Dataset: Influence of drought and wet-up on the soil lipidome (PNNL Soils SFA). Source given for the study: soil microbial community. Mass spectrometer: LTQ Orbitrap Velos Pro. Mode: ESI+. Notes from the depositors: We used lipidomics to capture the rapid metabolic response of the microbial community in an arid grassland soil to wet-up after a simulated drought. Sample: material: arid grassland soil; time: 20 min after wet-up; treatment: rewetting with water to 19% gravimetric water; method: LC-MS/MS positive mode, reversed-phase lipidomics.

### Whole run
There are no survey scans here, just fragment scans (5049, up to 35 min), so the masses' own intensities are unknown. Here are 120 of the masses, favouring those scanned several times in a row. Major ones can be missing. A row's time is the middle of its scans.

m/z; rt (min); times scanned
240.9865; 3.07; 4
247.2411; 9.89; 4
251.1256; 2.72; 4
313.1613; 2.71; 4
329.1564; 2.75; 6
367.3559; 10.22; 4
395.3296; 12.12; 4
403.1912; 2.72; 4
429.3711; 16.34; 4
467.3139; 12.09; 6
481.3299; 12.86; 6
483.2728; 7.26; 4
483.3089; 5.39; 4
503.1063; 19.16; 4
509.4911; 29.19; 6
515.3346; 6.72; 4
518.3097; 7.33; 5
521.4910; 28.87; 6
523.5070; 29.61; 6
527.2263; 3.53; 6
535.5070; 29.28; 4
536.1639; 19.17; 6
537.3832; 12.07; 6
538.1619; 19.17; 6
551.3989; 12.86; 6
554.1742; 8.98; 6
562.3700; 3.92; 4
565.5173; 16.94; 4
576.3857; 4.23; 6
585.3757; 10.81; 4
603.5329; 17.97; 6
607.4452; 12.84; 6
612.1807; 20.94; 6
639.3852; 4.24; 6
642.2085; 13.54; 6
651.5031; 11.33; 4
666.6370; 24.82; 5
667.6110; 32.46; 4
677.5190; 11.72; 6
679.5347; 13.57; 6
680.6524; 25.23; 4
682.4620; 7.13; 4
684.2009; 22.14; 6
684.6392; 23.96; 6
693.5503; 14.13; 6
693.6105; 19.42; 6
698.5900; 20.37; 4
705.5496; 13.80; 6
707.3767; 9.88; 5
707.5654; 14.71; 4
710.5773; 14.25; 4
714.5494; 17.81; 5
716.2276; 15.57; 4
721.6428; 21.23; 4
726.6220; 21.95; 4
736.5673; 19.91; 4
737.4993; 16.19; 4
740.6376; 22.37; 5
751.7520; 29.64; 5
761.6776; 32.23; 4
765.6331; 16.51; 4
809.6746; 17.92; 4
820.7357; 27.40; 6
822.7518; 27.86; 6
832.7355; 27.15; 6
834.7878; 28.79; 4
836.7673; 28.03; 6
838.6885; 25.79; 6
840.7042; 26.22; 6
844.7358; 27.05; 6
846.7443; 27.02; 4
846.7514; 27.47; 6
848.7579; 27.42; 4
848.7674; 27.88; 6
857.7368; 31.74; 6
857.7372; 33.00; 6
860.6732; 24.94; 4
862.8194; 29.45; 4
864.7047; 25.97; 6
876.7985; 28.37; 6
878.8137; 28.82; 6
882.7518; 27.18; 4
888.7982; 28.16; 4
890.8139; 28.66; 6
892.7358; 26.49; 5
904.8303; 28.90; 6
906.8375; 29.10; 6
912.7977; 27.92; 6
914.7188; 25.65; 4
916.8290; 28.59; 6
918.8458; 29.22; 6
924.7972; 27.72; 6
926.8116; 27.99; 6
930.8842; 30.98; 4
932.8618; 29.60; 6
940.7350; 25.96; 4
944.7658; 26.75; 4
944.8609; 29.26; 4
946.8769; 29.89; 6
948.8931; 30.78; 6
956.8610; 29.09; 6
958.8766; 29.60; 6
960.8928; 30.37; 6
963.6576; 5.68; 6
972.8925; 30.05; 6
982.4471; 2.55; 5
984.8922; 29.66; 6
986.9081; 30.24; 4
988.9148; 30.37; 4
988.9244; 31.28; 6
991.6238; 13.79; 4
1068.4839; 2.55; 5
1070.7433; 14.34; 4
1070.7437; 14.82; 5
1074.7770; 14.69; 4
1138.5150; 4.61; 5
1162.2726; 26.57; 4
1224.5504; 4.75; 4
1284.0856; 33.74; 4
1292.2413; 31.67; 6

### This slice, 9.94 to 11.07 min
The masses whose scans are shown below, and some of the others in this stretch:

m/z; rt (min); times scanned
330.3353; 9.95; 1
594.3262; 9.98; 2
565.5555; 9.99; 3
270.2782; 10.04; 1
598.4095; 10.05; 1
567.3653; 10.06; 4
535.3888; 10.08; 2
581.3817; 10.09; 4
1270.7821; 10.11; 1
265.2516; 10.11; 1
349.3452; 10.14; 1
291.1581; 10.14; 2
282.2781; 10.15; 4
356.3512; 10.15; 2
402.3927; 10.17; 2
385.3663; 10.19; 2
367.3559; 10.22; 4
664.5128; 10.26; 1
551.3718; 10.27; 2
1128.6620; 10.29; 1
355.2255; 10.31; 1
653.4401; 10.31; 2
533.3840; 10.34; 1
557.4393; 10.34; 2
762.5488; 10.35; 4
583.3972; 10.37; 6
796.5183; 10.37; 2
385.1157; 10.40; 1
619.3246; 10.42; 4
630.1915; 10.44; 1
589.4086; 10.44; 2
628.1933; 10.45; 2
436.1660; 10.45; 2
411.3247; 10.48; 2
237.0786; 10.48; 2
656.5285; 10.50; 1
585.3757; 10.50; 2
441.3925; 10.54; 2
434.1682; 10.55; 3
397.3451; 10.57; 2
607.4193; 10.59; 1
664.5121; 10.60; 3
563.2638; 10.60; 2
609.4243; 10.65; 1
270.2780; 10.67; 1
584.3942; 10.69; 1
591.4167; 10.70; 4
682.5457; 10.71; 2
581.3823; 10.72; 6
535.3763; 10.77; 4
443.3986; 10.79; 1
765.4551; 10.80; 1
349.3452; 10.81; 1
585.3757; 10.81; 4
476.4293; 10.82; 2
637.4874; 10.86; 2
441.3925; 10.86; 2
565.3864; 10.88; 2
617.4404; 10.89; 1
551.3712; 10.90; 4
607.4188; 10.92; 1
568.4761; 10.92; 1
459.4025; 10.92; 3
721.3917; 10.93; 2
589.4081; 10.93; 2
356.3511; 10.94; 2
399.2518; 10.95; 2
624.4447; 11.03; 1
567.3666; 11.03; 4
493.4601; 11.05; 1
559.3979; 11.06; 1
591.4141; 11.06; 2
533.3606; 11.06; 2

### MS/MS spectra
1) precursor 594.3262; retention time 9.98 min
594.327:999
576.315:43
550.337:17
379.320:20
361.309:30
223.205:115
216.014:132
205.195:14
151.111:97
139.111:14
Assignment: Formula candidates: C32H52NO5S2+, score 0.54. Assuming C32H52NO5S2+: peaks explained: 576.315 C32H50NO4S2+, 550.337 C31H52NO3S2+, 379.320 C24H43O3+, 361.309 C24H41O2+, 223.205 C15H27O+, 216.014 C8H10NO2S2+, 205.195 C15H25+, 151.111 C10H15O+, 139.111 C9H15O+. Precursor loses H2O to 576.315, CO2 to 550.337.

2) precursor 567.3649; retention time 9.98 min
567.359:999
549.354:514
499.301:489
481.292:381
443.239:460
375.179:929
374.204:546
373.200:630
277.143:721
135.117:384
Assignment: Formula candidates: C33H52NaO6+, score 0.37. Precursor loses H2O to 549.354, C5H8 to 499.301. Low-mass fragments fit 135.117 C10H15+.

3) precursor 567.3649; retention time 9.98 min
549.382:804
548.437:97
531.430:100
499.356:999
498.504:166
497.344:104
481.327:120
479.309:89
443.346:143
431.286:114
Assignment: Tentative composition C35H51O6+. A better scan would help confirm this.

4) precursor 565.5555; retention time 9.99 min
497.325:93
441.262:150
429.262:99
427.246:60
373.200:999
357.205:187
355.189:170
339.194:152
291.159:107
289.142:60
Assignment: Tentative composition C36H71N2O2+. What was isolated is the M+2 isotope of that ion.

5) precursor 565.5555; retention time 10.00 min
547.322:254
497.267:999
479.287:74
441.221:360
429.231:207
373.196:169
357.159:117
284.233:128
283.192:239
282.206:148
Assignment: Tentative composition C36H71N2O2+. What was isolated is the M+2 isotope of that ion.

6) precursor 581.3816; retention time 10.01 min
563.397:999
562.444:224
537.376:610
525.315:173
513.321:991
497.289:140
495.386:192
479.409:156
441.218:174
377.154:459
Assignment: Tentative composition C36H53O6+. A better scan would help confirm this. Much of the strong signal is not assigned to this ion.

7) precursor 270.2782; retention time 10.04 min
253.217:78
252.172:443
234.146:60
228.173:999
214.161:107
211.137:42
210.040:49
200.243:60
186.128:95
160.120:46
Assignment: Tentative composition C17H36NO+. A better scan would help confirm this. Much of the strong signal is not assigned to this ion.

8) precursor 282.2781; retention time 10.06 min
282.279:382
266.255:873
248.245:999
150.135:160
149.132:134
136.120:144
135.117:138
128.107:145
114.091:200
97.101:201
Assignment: The ion is C18H36NO+. Much of the strong signal is not assigned to this ion.

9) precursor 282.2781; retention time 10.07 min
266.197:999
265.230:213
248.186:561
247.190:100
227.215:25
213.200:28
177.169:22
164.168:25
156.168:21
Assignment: Tentative composition C18H36NO+. A better scan would help confirm this. Much of the strong signal is not assigned to this ion.

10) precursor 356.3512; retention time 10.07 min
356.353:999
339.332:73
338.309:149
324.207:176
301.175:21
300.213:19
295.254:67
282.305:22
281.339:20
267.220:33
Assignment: Tentative composition C22H46NO2+.

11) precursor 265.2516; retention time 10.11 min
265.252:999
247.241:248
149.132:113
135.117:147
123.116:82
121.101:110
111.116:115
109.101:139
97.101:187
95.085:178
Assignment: The ion is C18H33O+. Likely class: Fatty Acyls.
Peaks: 95.085 = C7H11+; 97.101 = C7H13+; 109.101 = C8H13+; 111.116 = C8H15+; 121.101 = C9H13+; 123.116 = C9H15+; 135.117 = C10H15+; 149.132 = C11H17+; 247.241 = C18H31+ (loss of H2O); 265.252 = C18H33O+ precursor

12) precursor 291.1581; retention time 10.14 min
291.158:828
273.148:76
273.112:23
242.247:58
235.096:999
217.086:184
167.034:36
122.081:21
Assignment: The ion is C17H23O4+.
Peaks: 217.086 = C13H13O3+ (loss of C4H10O); 235.096 = C13H15O4+ (loss of C4H8); 273.148 = C17H21O3+ (loss of H2O); 291.158 = C17H23O4+ precursor

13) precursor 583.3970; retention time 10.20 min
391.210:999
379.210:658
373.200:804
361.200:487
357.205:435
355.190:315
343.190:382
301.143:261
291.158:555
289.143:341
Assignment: Ion C36H55O6+, likely [M+H]+ of C36H54O6; structure open.
Peaks: 289.143 = C17H21O4+; 291.158 = C17H23O4+; 301.143 = C18H21O4+; 343.190 = C21H27O4+; 355.190 = C22H27O4+; 357.205 = C22H29O4+; 361.200 = C21H29O5+; 373.200 = C22H29O5+; 379.210 = C21H31O6+; 391.210 = C22H31O6+

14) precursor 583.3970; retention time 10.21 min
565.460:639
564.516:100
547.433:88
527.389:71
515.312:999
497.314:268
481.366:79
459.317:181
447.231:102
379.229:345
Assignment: The ion is C36H55O6+. A better scan would help confirm this. Much of the strong signal is not assigned to this ion.

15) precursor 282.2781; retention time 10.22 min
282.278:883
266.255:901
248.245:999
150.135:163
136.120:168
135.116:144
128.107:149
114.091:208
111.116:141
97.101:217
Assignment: The ion is C18H36NO+.

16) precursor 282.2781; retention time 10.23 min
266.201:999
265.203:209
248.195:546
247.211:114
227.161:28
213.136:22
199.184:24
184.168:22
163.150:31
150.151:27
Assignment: Tentative composition C18H36NO+. A better scan would help confirm this. Much of the strong signal is not assigned to this ion.

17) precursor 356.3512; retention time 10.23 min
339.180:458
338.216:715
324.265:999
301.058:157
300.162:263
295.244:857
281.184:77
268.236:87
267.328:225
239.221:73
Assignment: Tentative composition C22H46NO2+.

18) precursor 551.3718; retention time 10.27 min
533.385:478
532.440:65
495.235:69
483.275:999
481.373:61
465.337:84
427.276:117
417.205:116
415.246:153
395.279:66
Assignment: Tentative composition C35H51O5+. A better scan would help confirm this. Much of the strong signal is not assigned to this ion.

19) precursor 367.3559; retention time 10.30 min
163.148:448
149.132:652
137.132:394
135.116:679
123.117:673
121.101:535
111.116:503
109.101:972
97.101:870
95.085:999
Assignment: Tentatively the lipid FA 24:1 (C24H46O2, [M+H]+).
Peaks: 95.085 = C7H11+; 97.101 = C7H13+; 109.101 = C8H13+; 111.116 = C8H15+; 121.101 = C9H13+; 123.117 = C9H15+; 135.116 = C10H15+; 137.132 = C10H17+; 149.132 = C11H17+; 163.148 = C12H19+

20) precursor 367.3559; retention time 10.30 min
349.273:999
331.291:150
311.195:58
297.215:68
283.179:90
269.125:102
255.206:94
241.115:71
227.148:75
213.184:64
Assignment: Tentative composition C24H47O2+. Much of the strong signal is not assigned to this ion.

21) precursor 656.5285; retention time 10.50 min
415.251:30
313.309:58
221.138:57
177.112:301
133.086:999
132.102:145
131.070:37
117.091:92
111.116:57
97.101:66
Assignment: The ion is C34H74NO10+. Likely class: Organooxygen compounds.
Peaks: 97.101 = C7H13+; 111.116 = C8H15+; 117.091 = C6H13O2+; 313.309 = C20H41O2+

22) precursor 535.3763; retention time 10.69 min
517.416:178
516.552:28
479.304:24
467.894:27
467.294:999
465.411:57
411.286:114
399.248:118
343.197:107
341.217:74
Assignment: Tentative composition C35H51O4+. A better scan would help confirm this. Much of the strong signal is not assigned to this ion.

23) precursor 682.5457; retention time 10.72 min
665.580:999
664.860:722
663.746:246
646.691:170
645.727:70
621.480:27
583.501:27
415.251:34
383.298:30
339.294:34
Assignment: Likely inorganic or metal-containing ion.

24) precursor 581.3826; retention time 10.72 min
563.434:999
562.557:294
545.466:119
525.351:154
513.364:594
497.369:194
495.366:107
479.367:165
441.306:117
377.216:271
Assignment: Tentative composition C36H53O6+. A better scan would help confirm this. Much of the strong signal is not assigned to this ion.

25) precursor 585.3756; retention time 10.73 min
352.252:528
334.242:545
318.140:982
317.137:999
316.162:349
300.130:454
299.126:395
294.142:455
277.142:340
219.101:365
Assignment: Tentative composition C35H53O7+. A better scan would help confirm this.

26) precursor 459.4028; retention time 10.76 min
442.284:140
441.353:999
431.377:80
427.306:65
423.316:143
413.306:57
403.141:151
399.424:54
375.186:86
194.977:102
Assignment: Tentative composition C27H55O5+. A better scan would help confirm this. Much of the strong signal is not assigned to this ion.

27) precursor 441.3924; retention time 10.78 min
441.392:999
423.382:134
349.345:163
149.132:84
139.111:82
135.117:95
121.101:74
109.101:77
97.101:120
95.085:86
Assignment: Tentatively the lipid MG 24:1 (C27H52O4, [M+H]+).
Peaks: 95.085 = C7H11+; 97.101 = C7H13+; 109.101 = C8H13+; 121.101 = C9H13+; 135.117 = C10H15+; 139.111 = C9H15O+; 149.132 = C11H17+; 349.345 = C24H45O+ (loss of C3H8O3); 423.382 = C27H51O3+ (loss of H2O); 441.392 = C27H53O4+ precursor

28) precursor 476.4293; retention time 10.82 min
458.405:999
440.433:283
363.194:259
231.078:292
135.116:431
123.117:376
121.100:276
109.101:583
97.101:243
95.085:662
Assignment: Low-mass fragments fit 135.116 C10H15+, 123.117 C9H15+, 121.100 C9H13+, 109.101 C8H13+, 97.101 C7H13+, 95.085 C7H11+.

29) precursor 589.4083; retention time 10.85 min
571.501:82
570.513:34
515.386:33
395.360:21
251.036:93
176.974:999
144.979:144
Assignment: Tentative composition C30H62KO8+. Another ion of the same compound would help confirm this.

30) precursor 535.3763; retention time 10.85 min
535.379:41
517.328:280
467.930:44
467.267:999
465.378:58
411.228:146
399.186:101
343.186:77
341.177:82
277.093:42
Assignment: Tentative composition C35H51O4+. A better scan would help confirm this. Much of the strong signal is not assigned to this ion.

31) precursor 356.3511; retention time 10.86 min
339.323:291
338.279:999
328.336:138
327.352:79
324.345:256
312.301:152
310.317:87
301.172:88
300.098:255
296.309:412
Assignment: Tentative composition C22H46NO2+.

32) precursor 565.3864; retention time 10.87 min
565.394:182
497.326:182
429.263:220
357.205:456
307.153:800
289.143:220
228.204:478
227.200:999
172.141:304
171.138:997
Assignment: Tentative composition C36H53O5+.
Peaks: 171.138 = C10H19O2+; 227.200 = C14H27O2+; 289.143 = C17H21O4+; 307.153 = C17H23O5+; 357.205 = C22H29O4+; 429.263 = C26H37O5+; 497.326 = C31H45O5+ (loss of C5H8)

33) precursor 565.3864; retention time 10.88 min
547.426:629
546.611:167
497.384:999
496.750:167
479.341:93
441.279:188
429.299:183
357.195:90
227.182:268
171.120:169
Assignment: Tentative composition C36H53O5+. A better scan would help confirm this. Much of the strong signal is not assigned to this ion.

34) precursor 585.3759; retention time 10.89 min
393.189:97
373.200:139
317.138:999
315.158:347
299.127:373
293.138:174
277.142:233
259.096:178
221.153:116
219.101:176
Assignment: Tentative composition C35H53O7+.
Peaks: 219.101 = C13H15O3+; 221.153 = C14H21O2+; 259.096 = C15H15O4+; 277.142 = C16H21O4+; 293.138 = C16H21O5+; 299.127 = C18H19O4+; 315.158 = C19H23O4+; 317.138 = C18H21O5+; 373.200 = C22H29O5+; 393.189 = C21H29O7+

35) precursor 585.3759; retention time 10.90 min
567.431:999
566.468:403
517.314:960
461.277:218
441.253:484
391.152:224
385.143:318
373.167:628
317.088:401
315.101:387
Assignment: Tentative composition C35H53O7+. A better scan would help confirm this. Much of the strong signal is not assigned to this ion.

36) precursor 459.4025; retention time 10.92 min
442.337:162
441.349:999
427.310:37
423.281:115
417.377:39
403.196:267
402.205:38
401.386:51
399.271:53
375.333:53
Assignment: Tentative composition C27H55O5+. A better scan would help confirm this. Much of the strong signal is not assigned to this ion.

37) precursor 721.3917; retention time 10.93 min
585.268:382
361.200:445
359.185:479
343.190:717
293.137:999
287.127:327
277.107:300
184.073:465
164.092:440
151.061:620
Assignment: Low-mass fragments fit 164.092 C7H10N5+, 151.061 C6H7N4O+.

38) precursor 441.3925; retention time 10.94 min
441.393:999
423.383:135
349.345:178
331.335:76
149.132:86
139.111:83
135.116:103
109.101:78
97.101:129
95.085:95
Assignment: Tentatively the lipid MG 24:1 (C27H52O4, [M+H]+).
Peaks: 95.085 = C7H11+; 97.101 = C7H13+; 109.101 = C8H13+; 135.116 = C10H15+; 139.111 = C9H15O+; 149.132 = C11H17+; 331.335 = C24H43+; 349.345 = C24H45O+ (loss of C3H8O3); 423.383 = C27H51O3+ (loss of H2O); 441.393 = C27H53O4+ precursor

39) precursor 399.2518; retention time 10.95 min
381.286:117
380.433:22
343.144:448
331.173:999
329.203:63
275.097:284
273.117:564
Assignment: The ion is C25H35O4+. A better scan would help confirm this. Much of the strong signal is not assigned to this ion.

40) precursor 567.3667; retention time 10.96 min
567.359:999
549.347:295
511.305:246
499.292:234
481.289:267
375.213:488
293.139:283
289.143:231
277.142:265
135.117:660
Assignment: Precursor loses C4H8 to 511.305. Low-mass fragments fit 135.117 C10H15+.

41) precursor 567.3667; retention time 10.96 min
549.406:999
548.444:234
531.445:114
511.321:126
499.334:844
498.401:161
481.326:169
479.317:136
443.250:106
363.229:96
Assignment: Tentative composition C35H51O6+. A better scan would help confirm this. Much of the strong signal is not assigned to this ion.

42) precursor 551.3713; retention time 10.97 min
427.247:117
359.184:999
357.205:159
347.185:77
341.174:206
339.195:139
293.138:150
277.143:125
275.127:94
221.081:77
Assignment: Tentative composition C35H51O5+. Likely class: Prenol lipids.
Peaks: 221.081 = C12H13O4+; 275.127 = C16H19O4+; 277.143 = C16H21O4+; 293.138 = C16H21O5+; 339.195 = C22H27O3+; 341.174 = C21H25O4+; 347.185 = C20H27O5+; 357.205 = C22H29O4+; 359.184 = C21H27O5+; 427.247 = C26H35O5+

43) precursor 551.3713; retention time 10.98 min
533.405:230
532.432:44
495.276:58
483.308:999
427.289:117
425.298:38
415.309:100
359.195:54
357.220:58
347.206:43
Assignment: Tentative composition C35H51O5+. A better scan would help confirm this.
Peaks: 483.308 = C30H43O5+ (loss of C5H8)

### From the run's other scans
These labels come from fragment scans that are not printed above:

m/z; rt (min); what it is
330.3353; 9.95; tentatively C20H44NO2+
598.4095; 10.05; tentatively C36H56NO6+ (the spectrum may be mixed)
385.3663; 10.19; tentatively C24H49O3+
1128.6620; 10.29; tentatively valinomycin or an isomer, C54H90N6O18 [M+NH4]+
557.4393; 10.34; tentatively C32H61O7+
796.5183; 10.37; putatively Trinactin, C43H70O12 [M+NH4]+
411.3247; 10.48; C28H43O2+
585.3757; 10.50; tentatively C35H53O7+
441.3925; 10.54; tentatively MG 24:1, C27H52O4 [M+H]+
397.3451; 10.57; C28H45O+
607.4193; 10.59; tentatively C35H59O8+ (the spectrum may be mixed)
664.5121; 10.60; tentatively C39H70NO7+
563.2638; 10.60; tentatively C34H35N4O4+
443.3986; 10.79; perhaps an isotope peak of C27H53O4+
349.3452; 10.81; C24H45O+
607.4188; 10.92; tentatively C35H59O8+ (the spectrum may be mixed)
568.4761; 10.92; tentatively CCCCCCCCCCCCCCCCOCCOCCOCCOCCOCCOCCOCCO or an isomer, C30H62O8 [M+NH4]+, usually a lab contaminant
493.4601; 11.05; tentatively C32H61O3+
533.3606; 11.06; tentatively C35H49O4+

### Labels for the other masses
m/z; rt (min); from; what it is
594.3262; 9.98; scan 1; not assigned
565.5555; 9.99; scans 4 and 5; perhaps an isotope peak of C36H71N2O2+
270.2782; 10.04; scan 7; tentatively C17H36NO+ (the spectrum may be mixed)
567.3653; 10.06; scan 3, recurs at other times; tentatively C35H51O6+ (perhaps background, or a peak's tail)
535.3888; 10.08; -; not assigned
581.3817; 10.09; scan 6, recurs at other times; tentatively C36H53O6+ (the spectrum may be mixed) (perhaps background, or a peak's tail)
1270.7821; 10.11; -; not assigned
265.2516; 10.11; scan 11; C18H33O+
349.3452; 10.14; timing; probably [M+H-H2O]+ of the molecule that gives 367.3559 (tentatively FA 24:1)
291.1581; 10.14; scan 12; C17H23O4+
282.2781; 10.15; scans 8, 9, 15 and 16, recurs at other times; probably C18H36NO+ (the spectrum may be mixed) (perhaps background, or a peak's tail)
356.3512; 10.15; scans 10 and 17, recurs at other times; tentatively C22H46NO2+ (perhaps background, or a peak's tail)
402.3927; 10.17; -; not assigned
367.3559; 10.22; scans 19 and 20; tentatively FA 24:1, C24H46O2 [M+H]+
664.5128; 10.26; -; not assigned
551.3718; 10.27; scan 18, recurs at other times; tentatively C35H51O5+ (the spectrum may be mixed) (perhaps background, or a peak's tail)
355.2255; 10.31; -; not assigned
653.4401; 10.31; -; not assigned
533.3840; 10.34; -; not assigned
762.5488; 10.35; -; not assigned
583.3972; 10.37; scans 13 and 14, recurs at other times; probably C36H54O6 [M+H]+ (perhaps background, or a peak's tail)
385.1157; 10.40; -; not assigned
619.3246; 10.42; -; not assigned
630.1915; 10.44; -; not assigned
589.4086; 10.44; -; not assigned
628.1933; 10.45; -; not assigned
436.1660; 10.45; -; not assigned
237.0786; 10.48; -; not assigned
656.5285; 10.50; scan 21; C34H74NO10+
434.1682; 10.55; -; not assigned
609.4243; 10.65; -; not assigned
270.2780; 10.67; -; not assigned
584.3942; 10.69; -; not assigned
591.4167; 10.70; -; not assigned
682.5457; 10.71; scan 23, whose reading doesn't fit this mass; not assigned
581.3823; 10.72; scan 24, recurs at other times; tentatively C36H53O6+ (the spectrum may be mixed) (perhaps background, or a peak's tail)
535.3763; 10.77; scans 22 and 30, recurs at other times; tentatively C35H51O4+ (the spectrum may be mixed) (perhaps background, or a peak's tail)
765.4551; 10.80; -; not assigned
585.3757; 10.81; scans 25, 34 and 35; tentatively C35H53O7+
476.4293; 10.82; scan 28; not assigned
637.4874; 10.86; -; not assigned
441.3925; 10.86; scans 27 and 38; tentatively MG 24:1, C27H52O4 [M+H]+
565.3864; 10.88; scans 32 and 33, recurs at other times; tentatively C36H53O5+ (perhaps background, or a peak's tail)
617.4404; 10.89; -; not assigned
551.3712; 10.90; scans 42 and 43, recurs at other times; tentatively C35H51O5+ (perhaps background, or a peak's tail)
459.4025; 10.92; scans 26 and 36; tentatively C27H55O5+ (the spectrum may be mixed)
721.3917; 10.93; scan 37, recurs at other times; not assigned (perhaps background, or a peak's tail)
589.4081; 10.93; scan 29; tentatively C30H62KO8+
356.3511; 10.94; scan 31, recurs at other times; tentatively C22H46NO2+ (perhaps background, or a peak's tail)
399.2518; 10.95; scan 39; probably C25H35O4+ (the spectrum may be mixed)
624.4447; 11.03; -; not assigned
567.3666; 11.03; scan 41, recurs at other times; tentatively C35H51O6+ (the spectrum may be mixed) (perhaps background, or a peak's tail)
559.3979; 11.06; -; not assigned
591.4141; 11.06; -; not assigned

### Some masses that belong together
- At 10.22 min, 2 masses probably come from one molecule, tentatively FA 24:1 (C24H46O2): 367.3559 [M+H]+ and 349.3452 [M+H-H2O]+.